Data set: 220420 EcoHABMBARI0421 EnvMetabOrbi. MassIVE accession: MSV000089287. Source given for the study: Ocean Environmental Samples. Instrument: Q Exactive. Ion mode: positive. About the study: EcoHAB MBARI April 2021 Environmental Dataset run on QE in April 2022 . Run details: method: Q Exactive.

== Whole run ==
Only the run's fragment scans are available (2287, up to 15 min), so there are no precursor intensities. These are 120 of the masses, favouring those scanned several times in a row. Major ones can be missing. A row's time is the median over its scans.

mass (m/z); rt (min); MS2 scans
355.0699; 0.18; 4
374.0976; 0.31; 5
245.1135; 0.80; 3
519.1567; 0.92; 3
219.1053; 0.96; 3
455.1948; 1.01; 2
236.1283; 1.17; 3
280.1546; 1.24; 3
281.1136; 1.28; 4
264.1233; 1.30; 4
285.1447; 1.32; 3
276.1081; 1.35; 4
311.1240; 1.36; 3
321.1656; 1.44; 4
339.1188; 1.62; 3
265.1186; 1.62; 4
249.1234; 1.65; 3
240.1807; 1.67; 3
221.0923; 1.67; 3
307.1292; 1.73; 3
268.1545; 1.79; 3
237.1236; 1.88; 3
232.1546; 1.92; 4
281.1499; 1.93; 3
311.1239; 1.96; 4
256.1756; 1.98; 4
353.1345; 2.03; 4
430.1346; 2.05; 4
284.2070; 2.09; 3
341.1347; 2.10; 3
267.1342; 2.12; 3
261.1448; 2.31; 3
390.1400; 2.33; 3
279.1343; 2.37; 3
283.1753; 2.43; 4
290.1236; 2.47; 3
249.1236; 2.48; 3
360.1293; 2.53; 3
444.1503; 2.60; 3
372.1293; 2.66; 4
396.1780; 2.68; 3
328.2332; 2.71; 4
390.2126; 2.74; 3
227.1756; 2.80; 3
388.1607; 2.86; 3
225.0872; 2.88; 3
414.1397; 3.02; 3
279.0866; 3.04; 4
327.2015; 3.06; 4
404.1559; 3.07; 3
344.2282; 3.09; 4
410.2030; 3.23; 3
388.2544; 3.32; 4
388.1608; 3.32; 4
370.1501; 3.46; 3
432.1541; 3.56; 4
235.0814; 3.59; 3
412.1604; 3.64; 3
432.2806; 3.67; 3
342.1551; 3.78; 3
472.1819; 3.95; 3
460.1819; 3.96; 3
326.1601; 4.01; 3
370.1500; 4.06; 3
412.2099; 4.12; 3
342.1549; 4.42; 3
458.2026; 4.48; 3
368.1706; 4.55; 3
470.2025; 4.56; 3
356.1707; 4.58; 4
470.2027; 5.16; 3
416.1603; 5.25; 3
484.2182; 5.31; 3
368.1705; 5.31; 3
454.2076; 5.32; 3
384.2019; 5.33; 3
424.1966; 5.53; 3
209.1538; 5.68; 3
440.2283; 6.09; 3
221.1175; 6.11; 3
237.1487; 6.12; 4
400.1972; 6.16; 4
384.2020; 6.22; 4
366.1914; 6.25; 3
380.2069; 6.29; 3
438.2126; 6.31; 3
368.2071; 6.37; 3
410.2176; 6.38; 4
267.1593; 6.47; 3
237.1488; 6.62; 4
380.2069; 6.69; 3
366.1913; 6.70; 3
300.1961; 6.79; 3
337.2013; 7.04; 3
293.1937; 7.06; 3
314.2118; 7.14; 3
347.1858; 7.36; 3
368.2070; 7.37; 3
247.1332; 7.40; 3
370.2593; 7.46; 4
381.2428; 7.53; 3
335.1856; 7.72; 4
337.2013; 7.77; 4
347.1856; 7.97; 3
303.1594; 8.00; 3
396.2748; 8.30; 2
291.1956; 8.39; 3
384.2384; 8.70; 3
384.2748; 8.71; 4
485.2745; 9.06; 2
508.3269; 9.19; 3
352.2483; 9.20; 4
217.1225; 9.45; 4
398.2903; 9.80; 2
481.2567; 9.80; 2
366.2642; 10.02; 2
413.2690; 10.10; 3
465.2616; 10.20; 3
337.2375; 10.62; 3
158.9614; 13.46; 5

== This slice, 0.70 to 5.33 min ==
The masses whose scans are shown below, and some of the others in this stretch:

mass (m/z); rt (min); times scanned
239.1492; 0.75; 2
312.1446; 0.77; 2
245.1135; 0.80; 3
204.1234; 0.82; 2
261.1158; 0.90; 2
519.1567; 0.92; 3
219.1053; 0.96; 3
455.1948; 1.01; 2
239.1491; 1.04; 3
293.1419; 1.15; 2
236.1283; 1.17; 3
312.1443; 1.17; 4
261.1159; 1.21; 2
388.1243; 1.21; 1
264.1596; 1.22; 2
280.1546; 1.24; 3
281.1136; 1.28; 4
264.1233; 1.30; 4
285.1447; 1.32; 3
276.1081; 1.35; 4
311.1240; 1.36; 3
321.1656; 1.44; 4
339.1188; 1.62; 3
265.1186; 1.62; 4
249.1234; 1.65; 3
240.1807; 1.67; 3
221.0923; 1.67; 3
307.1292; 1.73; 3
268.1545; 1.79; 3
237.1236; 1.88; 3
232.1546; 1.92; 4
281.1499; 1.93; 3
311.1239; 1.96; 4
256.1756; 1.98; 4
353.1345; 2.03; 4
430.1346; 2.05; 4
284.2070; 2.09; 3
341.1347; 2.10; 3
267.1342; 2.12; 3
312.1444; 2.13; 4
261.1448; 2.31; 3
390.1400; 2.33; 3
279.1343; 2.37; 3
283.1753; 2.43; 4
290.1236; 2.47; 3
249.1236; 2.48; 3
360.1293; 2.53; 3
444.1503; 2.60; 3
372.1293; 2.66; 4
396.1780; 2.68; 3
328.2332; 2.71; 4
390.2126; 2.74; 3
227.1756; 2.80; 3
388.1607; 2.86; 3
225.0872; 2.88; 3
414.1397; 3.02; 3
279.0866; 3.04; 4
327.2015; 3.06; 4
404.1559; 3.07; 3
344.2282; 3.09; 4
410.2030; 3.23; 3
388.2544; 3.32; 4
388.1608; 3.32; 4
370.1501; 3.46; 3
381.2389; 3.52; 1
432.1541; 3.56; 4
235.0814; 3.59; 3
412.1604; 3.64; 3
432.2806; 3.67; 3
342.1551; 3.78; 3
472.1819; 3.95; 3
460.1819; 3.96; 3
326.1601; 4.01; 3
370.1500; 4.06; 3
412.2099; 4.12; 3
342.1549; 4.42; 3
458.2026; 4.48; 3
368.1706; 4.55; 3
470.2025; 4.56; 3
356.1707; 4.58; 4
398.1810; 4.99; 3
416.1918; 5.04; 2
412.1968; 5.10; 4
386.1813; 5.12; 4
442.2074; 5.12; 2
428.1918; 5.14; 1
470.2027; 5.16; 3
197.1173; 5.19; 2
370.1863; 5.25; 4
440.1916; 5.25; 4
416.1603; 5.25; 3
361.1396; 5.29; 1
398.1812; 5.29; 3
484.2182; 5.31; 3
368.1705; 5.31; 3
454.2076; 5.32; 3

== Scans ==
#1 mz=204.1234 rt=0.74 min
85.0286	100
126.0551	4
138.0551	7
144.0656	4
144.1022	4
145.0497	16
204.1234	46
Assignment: [M]+ of C9H18NO4; a weak lead is Acetylcarnitine, CC(=O)OC(CC(=O)O)C[N+](C)(C)C or something close to it. Confidence 0.57. Class: Fatty Acyls.
Peak assignments: m/z 204.1234 C9H18NO4+ (precursor) | m/z 145.0497 C6H9O4+ (loss of C3H9N) | m/z 144.1022 C7H14NO2+ (loss of C2H4O2) | m/z 138.0551 C7H8NO2+ | m/z 85.0286 C4H5O2+

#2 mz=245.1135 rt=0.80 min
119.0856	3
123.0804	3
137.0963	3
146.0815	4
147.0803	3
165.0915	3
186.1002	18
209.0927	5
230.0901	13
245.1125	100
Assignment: Tentatively Palythine, COC1=C(N)CC(O)(CO)CC1=NCC(=O)O (C10H16N2O5, [M+H]+). Confidence 0.55.
Peak assignments: m/z 245.1125 C10H17N2O5+ (precursor) | m/z 230.0901 C9H14N2O5+• | m/z 209.0927 C10H13N2O3+ (loss of 2 H2O) | m/z 146.0815 C6H12NO3+ (loss of C4H5NO2) | m/z 137.0963 C9H13O+ | m/z 123.0804 C8H11O+ | m/z 119.0856 C9H11+
Possible structures for C10H16N2O5 [M+H]+ (probability): Palythine, COC1=C(N)CC(O)(CO)CC1=NCC(=O)O 55% | other 45%

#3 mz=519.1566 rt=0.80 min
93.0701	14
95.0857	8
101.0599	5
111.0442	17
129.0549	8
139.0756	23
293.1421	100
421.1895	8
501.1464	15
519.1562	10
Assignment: Mass differences fit H2O to 501.1464. Formula candidates: C26H28N2NaO6S+, score 0.68. If right, neutral C26H28N2O6S, [M+Na]+. Assuming C26H28N2NaO6S+: assigned ions: 501.1464 C26H26N2NaO5S+, 421.1895 C26H26N2NaO2+, 139.0756 C8H11O2+, 129.0549 C6H9O3+, 111.0442 C6H7O2+, 101.0599 C5H9O2+, 95.0857 C7H11+, 93.0701 C7H9+.

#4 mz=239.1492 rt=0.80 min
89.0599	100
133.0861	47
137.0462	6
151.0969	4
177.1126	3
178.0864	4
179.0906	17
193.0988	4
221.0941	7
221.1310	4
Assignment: [M+H]+ of C10H22O6, probably pentaethylene glycol, OCCOCCOCCOCCOCCO. Confidence 0.81.
Peak assignments: m/z 151.0969 C6H15O4+ (loss of C4H8O2) | m/z 89.0599 C4H9O2+
Possible structures for C10H22O6 [M+H]+ (probability): pentaethylene glycol, OCCOCCOCCOCCOCCO 81% | other 19%

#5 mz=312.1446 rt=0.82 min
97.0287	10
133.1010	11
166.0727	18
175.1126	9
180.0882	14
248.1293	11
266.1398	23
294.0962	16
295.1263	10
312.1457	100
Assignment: Best ion formula, uncertain: C15H22NO6+. Confidence 0.52.
Peak assignments: m/z 312.1457 C15H22NO6+ (precursor) | m/z 266.1398 C14H20NO4+ (loss of CH2O2) | m/z 248.1293 C14H18NO3+ (loss of CH2O2 + H2O) | m/z 175.1126 C12H15O+ | m/z 97.0287 C5H5O2+
Possible structures for C15H21NO6 [M+H]+ (probability): Domoic acid, CC(=CC=CC(C)C(=O)O)C1CNC(C(=O)O)C1CC(=O)O 25% | other 75%

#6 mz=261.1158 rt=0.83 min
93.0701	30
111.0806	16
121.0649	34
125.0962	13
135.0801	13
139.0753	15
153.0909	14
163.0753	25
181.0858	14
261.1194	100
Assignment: Small ions: 125.0962 C8H13O+, 111.0806 C7H11O+, 93.0701 C7H9+.

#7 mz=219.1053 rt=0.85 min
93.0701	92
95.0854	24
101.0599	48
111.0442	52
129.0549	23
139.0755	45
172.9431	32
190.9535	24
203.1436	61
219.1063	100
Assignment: Best ion formula, uncertain: C10H19O3S+. The call may need more than this one scan. Confidence 0.70.
Peak assignments: m/z 219.1063 C10H19O3S+ (precursor) | m/z 139.0755 C8H11O2+ | m/z 129.0549 C6H9O3+ (loss of C4H10S) | m/z 111.0442 C6H7O2+ | m/z 101.0599 C5H9O2+ | m/z 95.0854 C7H11+ | m/z 93.0701 C7H9+

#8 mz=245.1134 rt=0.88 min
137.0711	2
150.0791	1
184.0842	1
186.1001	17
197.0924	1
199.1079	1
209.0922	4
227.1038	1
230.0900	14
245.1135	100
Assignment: [M+H]+ of C10H16N2O5, probably Palythine, COC1=C(NCC(=O)O)CC(O)(CO)CC1=N. Confidence 0.79.
Peak assignments: m/z 245.1135 C10H17N2O5+ (precursor) | m/z 230.0900 C9H14N2O5+• | m/z 227.1038 C10H15N2O4+ (loss of H2O) | m/z 209.0922 C10H13N2O3+ (loss of 2 H2O) | m/z 199.1079 C9H15N2O3+ (loss of CH2O2) | m/z 197.0924 C9H13N2O3+ (loss of CH4O2) | m/z 137.0711 C7H9N2O+
Possible structures for C10H16N2O5 [M+H]+ (probability): Palythine, COC1=C(NCC(=O)O)CC(O)(CO)CC1=N 79% | other 21%

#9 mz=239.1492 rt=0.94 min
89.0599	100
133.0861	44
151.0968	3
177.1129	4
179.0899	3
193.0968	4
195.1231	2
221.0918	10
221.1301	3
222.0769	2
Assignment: [M+H]+ of C10H22O6, probably pentaethylene glycol, OCCOCCOCCOCCOCCO. Confidence 0.82.
Peak assignments: m/z 89.0599 C4H9O2+
Possible structures for C10H22O6 [M+H]+ (probability): pentaethylene glycol, OCCOCCOCCOCCOCCO 82% | other 18%

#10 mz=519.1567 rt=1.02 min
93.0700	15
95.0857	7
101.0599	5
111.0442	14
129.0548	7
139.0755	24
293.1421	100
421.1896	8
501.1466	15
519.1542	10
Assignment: Mass differences fit H2O to 501.1466. Small ions: 139.0755 C8H11O2+, 129.0548 C6H9O3+, 111.0442 C6H7O2+, 101.0599 C5H9O2+, 95.0857 C7H11+, 93.0700 C7H9+. Formula candidates: C26H26F3N2O4S+, score 0.14.

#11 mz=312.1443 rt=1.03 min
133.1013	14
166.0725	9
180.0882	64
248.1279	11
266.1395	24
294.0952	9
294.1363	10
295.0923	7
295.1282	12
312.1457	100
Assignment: The ion is C15H22NO6+. This scan alone may not settle the call.

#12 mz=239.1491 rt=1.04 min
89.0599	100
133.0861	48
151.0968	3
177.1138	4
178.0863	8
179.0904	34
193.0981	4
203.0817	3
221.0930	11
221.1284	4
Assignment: [M+H]+ of C10H22O6; a weak lead is pentaethylene glycol, OCCOCCOCCOCCOCCO or something close to it. This scan alone may not settle the call. Confidence 0.54.
Peak assignments: m/z 89.0599 C4H9O2+
Possible structures for C10H22O6 [M+H]+ (probability): pentaethylene glycol, OCCOCCOCCOCCOCCO 38% | other 62%

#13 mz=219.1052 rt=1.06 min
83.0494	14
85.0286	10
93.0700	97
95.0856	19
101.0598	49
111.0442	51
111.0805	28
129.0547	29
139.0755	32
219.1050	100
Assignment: Best ion formula, uncertain: C10H19O3S+. The call may need more than this one scan. Confidence 0.73.
Peak assignments: m/z 219.1050 C10H19O3S+ (precursor) | m/z 139.0755 C8H11O2+ | m/z 129.0547 C6H9O3+ (loss of C4H10S) | m/z 111.0805 C7H11O+ | m/z 111.0442 C6H7O2+ | m/z 101.0598 C5H9O2+ | m/z 95.0856 C7H11+ | m/z 93.0700 C7H9+ | m/z 85.0286 C4H5O2+ | m/z 83.0494 C5H7O+

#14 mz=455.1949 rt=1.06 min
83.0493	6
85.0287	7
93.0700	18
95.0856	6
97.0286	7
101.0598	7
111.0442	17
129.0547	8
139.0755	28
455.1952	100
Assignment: Small ions: 139.0755 C8H11O2+, 129.0547 C6H9O3+, 111.0442 C6H7O2+, 101.0598 C5H9O2+, 97.0286 C5H5O2+, 95.0856 C7H11+, 93.0700 C7H9+, 85.0287 C4H5O2+, 83.0493 C5H7O+. Formula candidates: C19H35O10S+, score 0.14.

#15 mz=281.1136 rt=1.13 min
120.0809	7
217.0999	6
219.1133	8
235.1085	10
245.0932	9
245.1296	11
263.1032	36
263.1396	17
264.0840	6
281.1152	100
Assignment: The ion is C13H17N2O5+. This scan alone may not settle the call. Confidence 0.97.
Peak assignments: m/z 281.1152 C13H17N2O5+ (precursor) | m/z 263.1032 C13H15N2O4+ (loss of H2O) | m/z 245.0932 C13H13N2O3+ (loss of 2 H2O) | m/z 235.1085 C12H15N2O3+ (loss of CH2O2) | m/z 219.1133 C12H15N2O2+ (loss of CH2O3) | m/z 120.0809 C8H10N+

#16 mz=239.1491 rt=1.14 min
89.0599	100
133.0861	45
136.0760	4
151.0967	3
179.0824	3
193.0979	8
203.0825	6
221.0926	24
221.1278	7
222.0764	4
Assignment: Small ions: 89.0599 C4H9O2+. Commonly read as 89.0599 (polyethylene glycol unit), though other structures fit. Formula candidates: C10H23O6+, score 0.31.

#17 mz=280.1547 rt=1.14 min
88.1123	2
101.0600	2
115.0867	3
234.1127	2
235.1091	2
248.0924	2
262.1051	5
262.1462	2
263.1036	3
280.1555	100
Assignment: Best ion formula, uncertain: C15H22NO4+. Confidence 0.75.
Peak assignments: m/z 280.1555 C15H22NO4+ (precursor) | m/z 234.1127 C13H16NO3+ (loss of C2H6O) | m/z 101.0600 C5H9O2+ | m/z 88.1123 C5H14N+

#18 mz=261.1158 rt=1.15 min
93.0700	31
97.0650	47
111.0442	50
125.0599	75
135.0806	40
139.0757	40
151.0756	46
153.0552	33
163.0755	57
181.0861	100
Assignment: Small ions: 139.0757 C8H11O2+, 125.0599 C7H9O2+, 111.0442 C6H7O2+, 97.0650 C6H9O+, 93.0700 C7H9+.

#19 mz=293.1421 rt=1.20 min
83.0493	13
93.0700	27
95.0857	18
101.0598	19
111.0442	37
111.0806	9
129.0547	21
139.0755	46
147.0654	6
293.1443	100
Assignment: Formula candidates: C13H25O5S+, score 0.64. If right, neutral C13H24O5S, [M+H]+. Assuming C13H25O5S+: assigned ions: 147.0654 C6H11O4+, 139.0755 C8H11O2+, 129.0547 C6H9O3+, 111.0806 C7H11O+, 111.0442 C6H7O2+, 101.0598 C5H9O2+, 95.0857 C7H11+, 93.0700 C7H9+, 83.0493 C5H7O+.

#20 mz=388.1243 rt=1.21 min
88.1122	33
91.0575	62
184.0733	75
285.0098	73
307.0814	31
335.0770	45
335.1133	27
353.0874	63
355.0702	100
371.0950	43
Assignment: Mass differences fit H2O + NH3 to 353.0874. Small ions: 88.1122 C5H14N+.

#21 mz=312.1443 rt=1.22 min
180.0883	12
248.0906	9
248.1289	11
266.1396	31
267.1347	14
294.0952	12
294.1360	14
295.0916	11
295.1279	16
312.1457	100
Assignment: Tentatively Domoic acid, CC(=CC=CC(C)C(=O)O)C1CNC(C(=O)O)C1CC(=O)O (C15H21NO6, [M+H]+). This scan alone may not settle the call. Confidence 0.53.
Peak assignments: m/z 312.1457 C15H22NO6+ (precursor) | m/z 266.1396 C14H20NO4+ (loss of CH2O2) | m/z 248.1289 C14H18NO3+ (loss of CH2O2 + H2O)
Possible structures for C15H21NO6 [M+H]+ (probability): Domoic acid, CC(=CC=CC(C)C(=O)O)C1CNC(C(=O)O)C1CC(=O)O 53% | Isodomoic acid B, CC(=CCC=C(C)C1CNC(C(=O)O)C1CC(=O)O)C(=O)O 13% | Isodomoic acid c, C=C(CCC=C(C)C(=O)O)C1CNC(C(=O)O)C1CC(=O)O 5% | other 29%

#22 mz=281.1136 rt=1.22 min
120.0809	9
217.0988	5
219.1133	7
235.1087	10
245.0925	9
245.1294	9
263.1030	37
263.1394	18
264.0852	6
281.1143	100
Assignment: The ion is C13H17N2O5+. This scan alone may not settle the call. Confidence 0.98.
Peak assignments: m/z 281.1143 C13H17N2O5+ (precursor) | m/z 263.1030 C13H15N2O4+ (loss of H2O) | m/z 245.0925 C13H13N2O3+ (loss of 2 H2O) | m/z 235.1087 C12H15N2O3+ (loss of CH2O2) | m/z 219.1133 C12H15N2O2+ (loss of CH2O3) | m/z 120.0809 C8H10N+

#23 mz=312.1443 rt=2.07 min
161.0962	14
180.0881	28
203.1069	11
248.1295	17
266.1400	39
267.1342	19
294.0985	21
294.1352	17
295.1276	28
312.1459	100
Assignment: Likely formula C15H21NO6 ([M+H]+, ion C15H22NO6+).

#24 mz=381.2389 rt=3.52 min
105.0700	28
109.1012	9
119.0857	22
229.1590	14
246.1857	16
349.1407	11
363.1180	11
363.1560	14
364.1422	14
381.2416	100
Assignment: Small ions: 119.0857 C9H11+, 109.1012 C8H13+, 105.0700 C8H9+. Formula candidates: C20H33N2O5+, score 0.14.

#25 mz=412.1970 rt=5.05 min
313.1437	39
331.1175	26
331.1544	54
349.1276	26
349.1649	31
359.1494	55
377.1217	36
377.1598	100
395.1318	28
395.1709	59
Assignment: Likely formula C20H26O8 ([M+NH4]+, ion C20H30NO8+). Confidence 0.95.
Peak assignments: m/z 395.1709 C20H27O8+ (loss of NH3) | m/z 377.1598 C20H25O7+ (loss of H2O + NH3) | m/z 359.1494 C20H23O6+ (loss of 2 H2O + NH3) | m/z 349.1649 C19H25O6+ (loss of CH5NO2) | m/z 349.1276 C18H21O7+ | m/z 331.1544 C19H23O5+ | m/z 331.1175 C18H19O6+ | m/z 313.1437 C19H21O4+

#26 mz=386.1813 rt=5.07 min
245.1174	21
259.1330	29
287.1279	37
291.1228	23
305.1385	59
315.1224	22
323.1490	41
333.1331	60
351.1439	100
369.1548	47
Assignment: Likely formula C18H24O8 ([M+NH4]+, ion C18H28NO8+). Confidence 0.99.
Peak assignments: m/z 369.1548 C18H25O8+ (loss of NH3) | m/z 351.1439 C18H23O7+ (loss of H2O + NH3) | m/z 333.1331 C18H21O6+ (loss of 2 H2O + NH3) | m/z 323.1490 C17H23O6+ (loss of CH5NO2) | m/z 315.1224 C18H19O5+ | m/z 305.1385 C17H21O5+ | m/z 291.1228 C16H19O5+ | m/z 287.1279 C17H19O4+ | m/z 259.1330 C16H19O3+ | m/z 245.1174 C15H17O3+

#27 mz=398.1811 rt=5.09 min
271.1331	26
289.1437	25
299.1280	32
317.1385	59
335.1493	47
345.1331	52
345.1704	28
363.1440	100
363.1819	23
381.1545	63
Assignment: Likely formula C19H24O8 ([M+NH4]+, ion C19H28NO8+). Confidence 0.99.
Peak assignments: m/z 381.1545 C19H25O8+ (loss of NH3) | m/z 363.1440 C19H23O7+ (loss of H2O + NH3) | m/z 345.1331 C19H21O6+ (loss of 2 H2O + NH3) | m/z 335.1493 C18H23O6+ (loss of CH5NO2) | m/z 317.1385 C18H21O5+ | m/z 299.1280 C18H19O4+ | m/z 289.1437 C17H21O4+ | m/z 271.1331 C17H19O3+

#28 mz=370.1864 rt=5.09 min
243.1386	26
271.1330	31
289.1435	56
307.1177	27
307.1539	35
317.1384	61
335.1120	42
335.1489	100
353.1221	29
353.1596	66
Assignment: Likely formula C18H24O7 ([M+NH4]+, ion C18H28NO7+). Confidence 0.97.
Peak assignments: m/z 353.1596 C18H25O7+ (loss of NH3) | m/z 335.1489 C18H23O6+ (loss of H2O + NH3) | m/z 317.1384 C18H21O5+ (loss of 2 H2O + NH3) | m/z 307.1539 C17H23O5+ (loss of CH5NO2) | m/z 307.1177 C16H19O6+ | m/z 289.1435 C17H21O4+ | m/z 271.1330 C17H19O3+ | m/z 243.1386 C16H19O2+

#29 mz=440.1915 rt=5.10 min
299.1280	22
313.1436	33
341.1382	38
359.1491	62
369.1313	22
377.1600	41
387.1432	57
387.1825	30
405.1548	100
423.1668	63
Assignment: Likely formula C21H26O9 ([M+NH4]+, ion C21H30NO9+). Confidence 0.98.
Peak assignments: m/z 405.1548 C21H25O8+ (loss of H2O + NH3) | m/z 387.1432 C21H23O7+ (loss of 2 H2O + NH3) | m/z 377.1600 C20H25O7+ (loss of CH5NO2) | m/z 359.1491 C20H23O6+ | m/z 341.1382 C20H21O5+ | m/z 313.1436 C19H21O4+ | m/z 299.1280 C18H19O4+

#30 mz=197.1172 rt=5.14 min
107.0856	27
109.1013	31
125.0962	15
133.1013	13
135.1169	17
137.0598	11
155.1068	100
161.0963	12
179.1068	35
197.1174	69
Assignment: The ion is C11H17O3+. Confidence 1.00.
Peak assignments: m/z 197.1174 C11H17O3+ (precursor) | m/z 179.1068 C11H15O2+ (loss of H2O) | m/z 161.0963 C11H13O+ (loss of 2 H2O) | m/z 155.1068 C9H15O2+ (loss of C2H2O) | m/z 137.0598 C8H9O2+ (loss of C3H8O) | m/z 135.1169 C10H15+ (loss of CH2O3) | m/z 125.0962 C8H13O+ (loss of C3H4O2) | m/z 109.1013 C8H13+ (loss of C3H4O3) | m/z 107.0856 C8H11+ (loss of C3H6O3)

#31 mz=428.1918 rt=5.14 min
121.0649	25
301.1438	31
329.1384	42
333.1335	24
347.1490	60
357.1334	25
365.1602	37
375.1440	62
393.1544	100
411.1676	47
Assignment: Likely formula C20H26O9 ([M+NH4]+, ion C20H30NO9+). Confidence 0.97.
Peak assignments: m/z 393.1544 C20H25O8+ (loss of H2O + NH3) | m/z 375.1440 C20H23O7+ (loss of 2 H2O + NH3) | m/z 365.1602 C19H25O7+ (loss of CH5NO2) | m/z 357.1334 C20H21O6+ | m/z 347.1490 C19H23O6+ | m/z 333.1335 C18H21O6+ | m/z 329.1384 C19H21O5+ | m/z 301.1438 C18H21O4+ | m/z 121.0649 C8H9O+

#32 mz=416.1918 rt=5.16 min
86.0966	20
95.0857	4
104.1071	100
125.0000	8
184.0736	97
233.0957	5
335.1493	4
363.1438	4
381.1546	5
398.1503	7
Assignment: Precursor ion composition C19H30NO9+; no structure assigned.
Peak assignments: m/z 381.1546 C19H25O8+ (loss of H2O + NH3)

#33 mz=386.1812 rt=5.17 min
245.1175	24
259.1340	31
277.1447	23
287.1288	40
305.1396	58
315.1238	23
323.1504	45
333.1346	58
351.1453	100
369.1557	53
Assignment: Likely formula C18H24O8 ([M+NH4]+, ion C18H28NO8+). Confidence 0.99.
Peak assignments: m/z 369.1557 C18H25O8+ (loss of NH3) | m/z 351.1453 C18H23O7+ (loss of H2O + NH3) | m/z 333.1346 C18H21O6+ (loss of 2 H2O + NH3) | m/z 315.1238 C18H19O5+ | m/z 305.1396 C17H21O5+ | m/z 287.1288 C17H19O4+ | m/z 277.1447 C16H21O4+ | m/z 259.1340 C16H19O3+ | m/z 245.1175 C15H17O3+

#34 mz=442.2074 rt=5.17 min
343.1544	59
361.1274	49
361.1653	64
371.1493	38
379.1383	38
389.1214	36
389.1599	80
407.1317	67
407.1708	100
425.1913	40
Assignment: Likely formula C21H28O9 ([M+NH4]+, ion C21H32NO9+). Confidence 0.98.
Peak assignments: m/z 407.1708 C21H27O8+ (loss of H2O + NH3) | m/z 389.1599 C21H25O7+ (loss of 2 H2O + NH3) | m/z 379.1383 C19H23O8+ | m/z 371.1493 C21H23O6+ | m/z 361.1653 C20H25O6+ | m/z 343.1544 C20H23O5+

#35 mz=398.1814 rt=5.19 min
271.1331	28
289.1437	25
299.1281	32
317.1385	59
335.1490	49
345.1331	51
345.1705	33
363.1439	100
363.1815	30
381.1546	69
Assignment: Likely formula C19H24O8 ([M+NH4]+, ion C19H28NO8+). Confidence 0.99.
Peak assignments: m/z 381.1546 C19H25O8+ (loss of NH3) | m/z 363.1439 C19H23O7+ (loss of H2O + NH3) | m/z 345.1331 C19H21O6+ (loss of 2 H2O + NH3) | m/z 335.1490 C18H23O6+ (loss of CH5NO2) | m/z 317.1385 C18H21O5+ | m/z 299.1281 C18H19O4+ | m/z 289.1437 C17H21O4+ | m/z 271.1331 C17H19O3+

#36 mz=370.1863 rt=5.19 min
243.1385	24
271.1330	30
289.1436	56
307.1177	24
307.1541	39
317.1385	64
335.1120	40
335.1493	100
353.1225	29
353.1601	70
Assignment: Likely formula C18H24O7 ([M+NH4]+, ion C18H28NO7+). Confidence 0.99.
Peak assignments: m/z 353.1601 C18H25O7+ (loss of NH3) | m/z 335.1493 C18H23O6+ (loss of H2O + NH3) | m/z 317.1385 C18H21O5+ (loss of 2 H2O + NH3) | m/z 307.1541 C17H23O5+ (loss of CH5NO2) | m/z 307.1177 C16H19O6+ | m/z 289.1436 C17H21O4+ | m/z 271.1330 C17H19O3+ | m/z 243.1385 C16H19O2+

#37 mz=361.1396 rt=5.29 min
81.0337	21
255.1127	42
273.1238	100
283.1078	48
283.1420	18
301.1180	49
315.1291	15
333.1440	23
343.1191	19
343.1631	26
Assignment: Mass differences fit CO to 333.1440, C2H4O2 to 301.1180. Formula candidates: C18H21N2O6+, score 0.65. If right, neutral C18H20N2O6, [M+H]+. Assuming C18H21N2O6+: fragments: 333.1440 C17H21N2O5+, 301.1180 C16H17N2O4+, 283.1078 C16H15N2O3+, 273.1238 C15H17N2O3+, 255.1127 C15H15N2O2+, 81.0337 C5H5O+.

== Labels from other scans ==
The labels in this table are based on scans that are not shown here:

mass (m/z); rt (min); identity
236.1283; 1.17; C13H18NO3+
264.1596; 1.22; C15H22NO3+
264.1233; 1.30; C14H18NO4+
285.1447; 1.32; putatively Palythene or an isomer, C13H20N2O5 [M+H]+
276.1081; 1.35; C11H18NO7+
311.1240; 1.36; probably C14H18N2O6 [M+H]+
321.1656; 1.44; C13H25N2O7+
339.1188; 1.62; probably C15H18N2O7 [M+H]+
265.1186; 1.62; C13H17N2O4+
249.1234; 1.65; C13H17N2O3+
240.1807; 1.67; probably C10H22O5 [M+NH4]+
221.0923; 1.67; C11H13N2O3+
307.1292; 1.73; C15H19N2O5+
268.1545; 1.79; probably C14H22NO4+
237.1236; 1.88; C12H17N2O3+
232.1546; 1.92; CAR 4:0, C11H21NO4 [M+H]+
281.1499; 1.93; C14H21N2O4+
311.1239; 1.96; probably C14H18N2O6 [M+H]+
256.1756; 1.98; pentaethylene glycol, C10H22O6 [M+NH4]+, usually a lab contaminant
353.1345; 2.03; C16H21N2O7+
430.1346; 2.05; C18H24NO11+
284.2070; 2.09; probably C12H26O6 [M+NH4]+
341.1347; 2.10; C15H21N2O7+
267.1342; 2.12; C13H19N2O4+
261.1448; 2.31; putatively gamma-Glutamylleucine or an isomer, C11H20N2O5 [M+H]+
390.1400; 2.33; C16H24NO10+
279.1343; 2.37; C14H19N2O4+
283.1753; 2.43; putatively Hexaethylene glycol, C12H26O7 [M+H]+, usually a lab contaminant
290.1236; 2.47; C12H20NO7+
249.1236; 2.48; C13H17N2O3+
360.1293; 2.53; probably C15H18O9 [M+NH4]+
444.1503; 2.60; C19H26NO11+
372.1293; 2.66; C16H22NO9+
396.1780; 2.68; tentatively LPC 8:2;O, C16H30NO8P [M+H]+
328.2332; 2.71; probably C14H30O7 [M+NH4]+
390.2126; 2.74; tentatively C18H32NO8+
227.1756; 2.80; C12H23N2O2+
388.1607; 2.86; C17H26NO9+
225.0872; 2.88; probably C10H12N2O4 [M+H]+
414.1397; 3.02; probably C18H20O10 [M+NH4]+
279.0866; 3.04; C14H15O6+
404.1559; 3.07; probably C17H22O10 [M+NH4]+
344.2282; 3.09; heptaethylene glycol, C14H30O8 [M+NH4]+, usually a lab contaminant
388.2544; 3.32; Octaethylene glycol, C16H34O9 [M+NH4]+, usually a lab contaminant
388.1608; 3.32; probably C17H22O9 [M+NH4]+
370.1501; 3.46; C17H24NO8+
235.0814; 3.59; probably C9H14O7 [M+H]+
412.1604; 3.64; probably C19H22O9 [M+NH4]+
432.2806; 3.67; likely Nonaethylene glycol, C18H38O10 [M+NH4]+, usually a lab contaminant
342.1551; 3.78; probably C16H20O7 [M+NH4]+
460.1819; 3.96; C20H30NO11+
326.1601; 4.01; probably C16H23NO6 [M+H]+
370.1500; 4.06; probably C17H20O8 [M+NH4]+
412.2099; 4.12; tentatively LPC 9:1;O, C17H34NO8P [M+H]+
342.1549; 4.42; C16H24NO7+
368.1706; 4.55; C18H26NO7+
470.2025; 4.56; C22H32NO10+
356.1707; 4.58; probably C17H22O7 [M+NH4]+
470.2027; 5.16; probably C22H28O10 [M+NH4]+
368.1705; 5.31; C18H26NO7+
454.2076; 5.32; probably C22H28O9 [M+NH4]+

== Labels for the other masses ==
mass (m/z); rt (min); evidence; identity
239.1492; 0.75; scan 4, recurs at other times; likely pentaethylene glycol, C10H22O6 [M+H]+, usually a lab contaminant (perhaps background, or a peak's tail)
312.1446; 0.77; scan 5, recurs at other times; tentatively C15H22NO6+ (perhaps background, or a peak's tail)
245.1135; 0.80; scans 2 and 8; likely Palythine, C10H16N2O5 [M+H]+
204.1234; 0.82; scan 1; tentatively Acetylcarnitine or an isomer, C9H18NO4 [M]+
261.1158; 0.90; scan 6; unassigned
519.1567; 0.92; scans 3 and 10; unassigned
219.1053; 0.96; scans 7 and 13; tentatively C10H19O3S+
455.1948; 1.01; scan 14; unassigned
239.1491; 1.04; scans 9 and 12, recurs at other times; likely pentaethylene glycol, C10H22O6 [M+H]+, usually a lab contaminant (perhaps background, or a peak's tail)
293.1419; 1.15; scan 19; unassigned
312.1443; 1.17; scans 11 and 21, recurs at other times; tentatively Domoic acid, C15H21NO6 [M+H]+ (perhaps background, or a peak's tail)
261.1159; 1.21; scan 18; unassigned
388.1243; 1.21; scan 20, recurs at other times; unassigned (perhaps background, or a peak's tail)
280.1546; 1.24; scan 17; tentatively C15H22NO4+
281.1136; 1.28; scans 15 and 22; probably C13H17N2O5+
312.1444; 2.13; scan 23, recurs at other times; probably C15H21NO6 [M+H]+ (perhaps background, or a peak's tail)
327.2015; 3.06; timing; probably [M+H]+ of the molecule that gives 344.2282 (heptaethylene glycol), usually a lab contaminant
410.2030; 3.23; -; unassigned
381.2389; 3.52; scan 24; unassigned
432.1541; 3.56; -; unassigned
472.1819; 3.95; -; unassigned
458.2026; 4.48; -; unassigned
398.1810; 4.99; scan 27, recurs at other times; probably C19H24O8 [M+NH4]+ (perhaps background, or a peak's tail)
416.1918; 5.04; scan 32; C19H30NO9+
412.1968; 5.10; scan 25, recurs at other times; probably C20H26O8 [M+NH4]+ (perhaps background, or a peak's tail)
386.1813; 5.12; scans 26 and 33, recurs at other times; probably C18H24O8 [M+NH4]+ (perhaps background, or a peak's tail)
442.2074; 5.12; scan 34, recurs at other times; probably C21H28O9 [M+NH4]+ (perhaps background, or a peak's tail)
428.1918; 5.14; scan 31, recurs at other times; probably C20H26O9 [M+NH4]+ (perhaps background, or a peak's tail)
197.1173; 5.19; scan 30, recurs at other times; C11H17O3+ (perhaps background, or a peak's tail)
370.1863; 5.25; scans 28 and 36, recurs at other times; probably C18H24O7 [M+NH4]+ (perhaps background, or a peak's tail)
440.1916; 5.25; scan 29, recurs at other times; probably C21H26O9 [M+NH4]+ (perhaps background, or a peak's tail)
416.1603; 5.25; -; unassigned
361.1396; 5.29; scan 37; unassigned
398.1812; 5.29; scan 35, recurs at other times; probably C19H24O8 [M+NH4]+ (perhaps background, or a peak's tail)
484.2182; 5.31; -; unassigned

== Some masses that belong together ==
- At 3.09 min, 2 masses probably come from one molecule, heptaethylene glycol (C14H30O8), usually a lab contaminant: 344.2282 [M+NH4]+ and 327.2015 [M+H]+.